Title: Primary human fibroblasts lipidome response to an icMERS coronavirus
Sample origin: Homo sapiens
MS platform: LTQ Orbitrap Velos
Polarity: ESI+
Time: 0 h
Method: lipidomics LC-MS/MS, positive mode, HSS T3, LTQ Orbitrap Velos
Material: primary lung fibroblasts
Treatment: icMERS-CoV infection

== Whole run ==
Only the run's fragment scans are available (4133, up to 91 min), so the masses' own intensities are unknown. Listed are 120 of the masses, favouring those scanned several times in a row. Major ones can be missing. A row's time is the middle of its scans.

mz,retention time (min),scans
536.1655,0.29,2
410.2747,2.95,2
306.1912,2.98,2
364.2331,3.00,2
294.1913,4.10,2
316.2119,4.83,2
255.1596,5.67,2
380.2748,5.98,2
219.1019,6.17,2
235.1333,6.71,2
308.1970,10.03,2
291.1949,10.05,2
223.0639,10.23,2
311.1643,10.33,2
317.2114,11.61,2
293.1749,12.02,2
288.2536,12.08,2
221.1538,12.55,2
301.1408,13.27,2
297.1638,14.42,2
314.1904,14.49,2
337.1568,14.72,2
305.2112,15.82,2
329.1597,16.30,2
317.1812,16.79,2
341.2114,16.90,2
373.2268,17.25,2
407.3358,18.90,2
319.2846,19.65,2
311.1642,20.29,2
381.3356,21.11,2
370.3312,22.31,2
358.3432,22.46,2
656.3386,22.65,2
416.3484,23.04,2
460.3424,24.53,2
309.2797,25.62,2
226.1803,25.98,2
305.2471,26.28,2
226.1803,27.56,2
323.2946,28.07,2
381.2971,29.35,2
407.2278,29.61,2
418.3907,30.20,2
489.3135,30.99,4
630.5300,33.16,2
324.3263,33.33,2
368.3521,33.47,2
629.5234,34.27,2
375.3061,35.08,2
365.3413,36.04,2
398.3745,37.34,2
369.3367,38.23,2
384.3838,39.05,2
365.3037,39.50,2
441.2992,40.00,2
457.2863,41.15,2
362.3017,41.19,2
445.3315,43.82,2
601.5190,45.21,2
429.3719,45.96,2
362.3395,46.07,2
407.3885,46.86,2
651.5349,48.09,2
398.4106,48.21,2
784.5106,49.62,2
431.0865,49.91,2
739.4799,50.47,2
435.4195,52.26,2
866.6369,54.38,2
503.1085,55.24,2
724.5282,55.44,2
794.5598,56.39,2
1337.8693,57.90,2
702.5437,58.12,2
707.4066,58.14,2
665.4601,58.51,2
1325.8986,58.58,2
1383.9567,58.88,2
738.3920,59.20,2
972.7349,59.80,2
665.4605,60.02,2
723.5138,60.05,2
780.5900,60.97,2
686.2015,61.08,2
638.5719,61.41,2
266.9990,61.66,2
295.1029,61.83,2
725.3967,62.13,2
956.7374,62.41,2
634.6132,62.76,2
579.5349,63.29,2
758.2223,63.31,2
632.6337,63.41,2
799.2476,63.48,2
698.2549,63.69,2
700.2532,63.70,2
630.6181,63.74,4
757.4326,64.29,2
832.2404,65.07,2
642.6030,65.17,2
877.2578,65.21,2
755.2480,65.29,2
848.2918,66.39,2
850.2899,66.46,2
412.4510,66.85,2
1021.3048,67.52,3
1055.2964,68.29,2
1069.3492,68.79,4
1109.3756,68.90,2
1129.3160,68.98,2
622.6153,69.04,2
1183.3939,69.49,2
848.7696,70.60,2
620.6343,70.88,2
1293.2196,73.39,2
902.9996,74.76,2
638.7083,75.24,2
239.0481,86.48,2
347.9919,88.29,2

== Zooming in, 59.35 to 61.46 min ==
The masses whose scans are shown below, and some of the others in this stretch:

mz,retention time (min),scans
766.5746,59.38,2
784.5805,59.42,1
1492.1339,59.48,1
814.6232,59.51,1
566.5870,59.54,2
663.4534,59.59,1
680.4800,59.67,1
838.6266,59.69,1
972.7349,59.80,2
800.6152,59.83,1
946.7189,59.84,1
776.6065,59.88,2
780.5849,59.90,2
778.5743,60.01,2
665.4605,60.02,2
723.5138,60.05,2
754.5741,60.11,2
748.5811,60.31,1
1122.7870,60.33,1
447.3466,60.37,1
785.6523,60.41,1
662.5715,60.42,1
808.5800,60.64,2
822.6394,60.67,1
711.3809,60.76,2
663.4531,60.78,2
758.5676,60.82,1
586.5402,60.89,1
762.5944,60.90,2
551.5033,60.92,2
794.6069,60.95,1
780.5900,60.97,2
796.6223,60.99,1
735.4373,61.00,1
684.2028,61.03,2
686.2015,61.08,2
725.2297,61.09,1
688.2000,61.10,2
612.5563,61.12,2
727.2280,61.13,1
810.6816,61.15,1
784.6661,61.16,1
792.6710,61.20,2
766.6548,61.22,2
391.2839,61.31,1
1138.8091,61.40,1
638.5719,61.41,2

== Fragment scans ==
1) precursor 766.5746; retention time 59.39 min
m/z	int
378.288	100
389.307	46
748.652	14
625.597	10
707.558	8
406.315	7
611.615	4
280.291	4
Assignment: Ion formula C44H81NO7P+; adduct and structure open. Confidence 0.96. Class: Glycerophospholipids. A better scan would help confirm this.
Peak formulas, by exact mass: 611.615 C43H79O+ (loss of CH2NO6P); 389.307 C25H41O3+

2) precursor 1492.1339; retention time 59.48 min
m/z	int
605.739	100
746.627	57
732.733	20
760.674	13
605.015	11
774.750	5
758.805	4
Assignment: Tentative composition C82H161N2O16P2+. Another ion of the same compound would help confirm this. Much of the strong signal is not assigned to this ion.

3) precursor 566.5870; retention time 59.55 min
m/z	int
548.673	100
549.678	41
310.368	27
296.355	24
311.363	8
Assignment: Reads as inorganic or metal-containing ion. Confidence 0.80.

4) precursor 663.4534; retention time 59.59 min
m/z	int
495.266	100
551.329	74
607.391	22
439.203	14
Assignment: [M+H]+ of C42H63O4P, probably Tris(2,4-di-tert-butylphenyl)phosphate, CC(C)(C)c1ccc(OP(=O)(Oc2ccc(C(C)(C)C)cc2C(C)(C)C)Oc2ccc(C(C)(C)C)cc2C(C)(C)C)c(C(C)(C)C)c1. Confidence 0.80. Class: Organic phosphoric acids and derivatives.
Ranked candidates for C42H63O4P [M+H]+: Tris(2,4-di-tert-butylphenyl)phosphate, CC(C)(C)c1ccc(OP(=O)(Oc2ccc(C(C)(C)C)cc2C(C)(C)C)Oc2ccc(C(C)(C)C)cc2C(C)(C)C)c(C(C)(C)C)c1 80%; tris(3,5-ditert-butylphenyl) phosphate, CC(C)(C)c1cc(OP(=O)(Oc2cc(C(C)(C)C)cc(C(C)(C)C)c2)Oc2cc(C(C)(C)C)cc(C(C)(C)C)c2)cc(C(C)(C)C)c1 4%; other 16%
Peak formulas, by exact mass: 607.391 C38H56O4P+ (loss of C4H8); 551.329 C34H48O4P+ (loss of C8H16); 495.266 C30H40O4P+ (loss of C12H24); 439.203 C26H32O4P+

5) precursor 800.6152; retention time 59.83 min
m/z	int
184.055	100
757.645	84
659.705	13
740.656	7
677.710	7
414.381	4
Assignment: Tentative composition C45H87NO8P+. A better scan would help confirm this. Much of the strong signal is not assigned to this ion.

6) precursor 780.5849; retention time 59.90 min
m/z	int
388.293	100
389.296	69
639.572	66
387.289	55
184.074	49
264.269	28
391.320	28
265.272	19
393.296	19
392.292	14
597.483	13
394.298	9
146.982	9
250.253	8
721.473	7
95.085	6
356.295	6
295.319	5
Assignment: Tentative composition C45H81NO7P+. The selected precursor is its M+2 isotope peak. Confidence 0.61.

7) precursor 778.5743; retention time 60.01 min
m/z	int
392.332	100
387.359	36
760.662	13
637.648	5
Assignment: Ion formula C45H81NO7P+; adduct and structure open. Confidence 0.98. Class: Glycerophospholipids. A better scan would help confirm this.
Peak formulas, by exact mass: 392.332 C28H42N+

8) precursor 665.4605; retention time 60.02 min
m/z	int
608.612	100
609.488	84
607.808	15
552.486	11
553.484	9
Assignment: Tentative composition C42H64O4P+. The selected precursor is its M+2 isotope peak.

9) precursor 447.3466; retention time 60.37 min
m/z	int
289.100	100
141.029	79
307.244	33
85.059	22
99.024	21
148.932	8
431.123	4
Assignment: Tentative composition C28H47O4+. A better scan would help confirm this. Much of the strong signal is not assigned to this ion.

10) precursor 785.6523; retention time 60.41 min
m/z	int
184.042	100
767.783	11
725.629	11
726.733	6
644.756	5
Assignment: Tentative composition C45H90N2O6P+. A better scan would help confirm this. Much of the strong signal is not assigned to this ion.

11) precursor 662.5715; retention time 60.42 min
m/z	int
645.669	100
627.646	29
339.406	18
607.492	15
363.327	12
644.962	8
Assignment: Ion formula C41H76NO5+; adduct and structure open. A better scan would help confirm this. Much of the strong signal is not assigned to this ion.

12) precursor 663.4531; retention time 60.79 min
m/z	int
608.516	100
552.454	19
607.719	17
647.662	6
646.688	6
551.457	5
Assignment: Ion formula C42H64O4P+; adduct and structure open. A better scan would help confirm this. Much of the strong signal is not assigned to this ion.

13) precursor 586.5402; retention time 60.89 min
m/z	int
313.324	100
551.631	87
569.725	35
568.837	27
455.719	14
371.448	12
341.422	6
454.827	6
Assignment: Tentative composition C35H72NO5+. A better scan would help confirm this. Much of the strong signal is not assigned to this ion.

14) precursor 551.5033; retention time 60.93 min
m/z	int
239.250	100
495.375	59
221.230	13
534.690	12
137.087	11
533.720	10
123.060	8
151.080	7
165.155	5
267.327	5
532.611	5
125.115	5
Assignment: Ion formula C35H67O4+; adduct and structure open. A better scan would help confirm this. Much of the strong signal is not assigned to this ion.

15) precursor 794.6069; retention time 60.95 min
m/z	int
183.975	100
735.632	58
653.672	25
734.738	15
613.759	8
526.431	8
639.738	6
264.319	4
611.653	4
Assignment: Tentative composition C46H85NO7P+.

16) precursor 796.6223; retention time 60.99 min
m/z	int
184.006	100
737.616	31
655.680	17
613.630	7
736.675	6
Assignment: Tentative composition C46H87NO7P+. A better scan would help confirm this.

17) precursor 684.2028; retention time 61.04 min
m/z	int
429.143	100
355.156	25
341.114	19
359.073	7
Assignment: Reads as siloxane background ion. A better scan would help confirm this. Confidence 0.93.

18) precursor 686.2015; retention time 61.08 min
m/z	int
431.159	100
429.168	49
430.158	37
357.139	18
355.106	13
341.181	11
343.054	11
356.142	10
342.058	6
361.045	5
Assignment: Reads as siloxane background ion. A better scan would help confirm this. Confidence 0.93.

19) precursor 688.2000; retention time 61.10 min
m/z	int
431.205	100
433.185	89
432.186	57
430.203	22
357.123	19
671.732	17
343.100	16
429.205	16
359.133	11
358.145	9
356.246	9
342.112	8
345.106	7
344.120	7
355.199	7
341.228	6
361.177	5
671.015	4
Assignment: Formula candidates: C34H35NNaO13+ 0.10.

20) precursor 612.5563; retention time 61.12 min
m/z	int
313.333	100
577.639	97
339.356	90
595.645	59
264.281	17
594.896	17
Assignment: Tentative composition C37H74NO5+. A better scan would help confirm this. Much of the strong signal is not assigned to this ion.

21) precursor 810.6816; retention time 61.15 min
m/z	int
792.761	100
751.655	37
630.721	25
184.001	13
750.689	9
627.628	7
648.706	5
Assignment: Tentative composition C48H92NO8+. Much of the strong signal is not assigned to this ion.

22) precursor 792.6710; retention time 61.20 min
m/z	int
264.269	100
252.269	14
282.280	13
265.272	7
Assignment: A weak lead: HexCer 42:2;O2, C48H91NO8, [M+H-H2O]+. Confidence 0.70.
Peak formulas, by exact mass: 282.280 C18H36NO+; 264.269 C18H34N+; 252.269 C17H34N+

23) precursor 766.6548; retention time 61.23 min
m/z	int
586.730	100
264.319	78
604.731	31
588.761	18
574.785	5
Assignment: Ion formula C46H88NO7+; adduct and structure open. A better scan would help confirm this. Much of the strong signal is not assigned to this ion.

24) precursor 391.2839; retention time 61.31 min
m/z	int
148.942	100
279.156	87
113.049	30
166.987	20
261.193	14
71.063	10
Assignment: Tentative composition C24H39O4+. A better scan would help confirm this. Much of the strong signal is not assigned to this ion.

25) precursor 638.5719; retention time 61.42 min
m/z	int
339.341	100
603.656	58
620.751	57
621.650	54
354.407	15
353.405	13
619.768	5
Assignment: Tentative composition C39H76NO5+. A better scan would help confirm this. Much of the strong signal is not assigned to this ion.

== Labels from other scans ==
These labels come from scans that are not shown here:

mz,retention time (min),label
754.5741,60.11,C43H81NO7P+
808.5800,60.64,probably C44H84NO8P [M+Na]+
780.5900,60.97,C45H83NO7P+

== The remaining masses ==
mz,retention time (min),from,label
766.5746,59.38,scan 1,probably C44H81NO7P+
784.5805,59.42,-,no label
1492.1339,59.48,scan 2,tentatively C82H161N2O16P2+ (the spectrum may be mixed)
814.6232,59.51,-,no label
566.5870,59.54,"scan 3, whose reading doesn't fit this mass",no label
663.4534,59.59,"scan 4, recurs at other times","likely Tris(2,4-di-tert-butylphenyl)phosphate, C42H63O4P [M+H]+, usually a lab contaminant (perhaps background, or a peak's tail)"
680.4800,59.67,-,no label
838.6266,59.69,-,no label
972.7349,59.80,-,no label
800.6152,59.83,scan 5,tentatively C45H87NO8P+ (the spectrum may be mixed)
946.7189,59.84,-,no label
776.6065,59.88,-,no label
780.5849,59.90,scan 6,perhaps an isotope peak of C45H81NO7P+
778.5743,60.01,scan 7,probably C45H81NO7P+
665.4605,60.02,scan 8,perhaps an isotope peak of C42H64O4P+
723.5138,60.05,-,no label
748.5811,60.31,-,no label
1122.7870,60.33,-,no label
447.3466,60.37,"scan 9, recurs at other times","tentatively C28H47O4+ (the spectrum may be mixed) (perhaps background, or a peak's tail)"
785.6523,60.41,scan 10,tentatively C45H90N2O6P+ (the spectrum may be mixed)
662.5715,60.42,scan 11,probably C41H76NO5+ (the spectrum may be mixed)
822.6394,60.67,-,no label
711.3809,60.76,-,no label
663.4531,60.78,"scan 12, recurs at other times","probably C42H64O4P+ (the spectrum may be mixed) (perhaps background, or a peak's tail)"
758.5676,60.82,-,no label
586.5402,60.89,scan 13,tentatively C35H72NO5+ (the spectrum may be mixed)
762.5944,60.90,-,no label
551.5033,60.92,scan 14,probably C35H67O4+ (the spectrum may be mixed)
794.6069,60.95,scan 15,tentatively C46H85NO7P+
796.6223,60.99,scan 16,tentatively C46H87NO7P+
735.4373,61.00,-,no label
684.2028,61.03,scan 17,probably a siloxane background ion
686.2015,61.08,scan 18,probably a siloxane background ion
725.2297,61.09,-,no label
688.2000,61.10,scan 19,no label
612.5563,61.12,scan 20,tentatively C37H74NO5+ (the spectrum may be mixed)
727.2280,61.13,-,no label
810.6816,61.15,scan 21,tentatively C48H92NO8+ (the spectrum may be mixed)
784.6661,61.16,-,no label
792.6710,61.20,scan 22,"tentatively HexCer 42:2;O2, C48H91NO8 [M+H-H2O]+"
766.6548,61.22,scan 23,probably C46H88NO7+ (the spectrum may be mixed)
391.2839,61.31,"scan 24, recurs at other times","tentatively C24H39O4+ (the spectrum may be mixed) (perhaps background, or a peak's tail)"
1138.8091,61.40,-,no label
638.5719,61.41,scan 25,tentatively C39H76NO5+ (the spectrum may be mixed)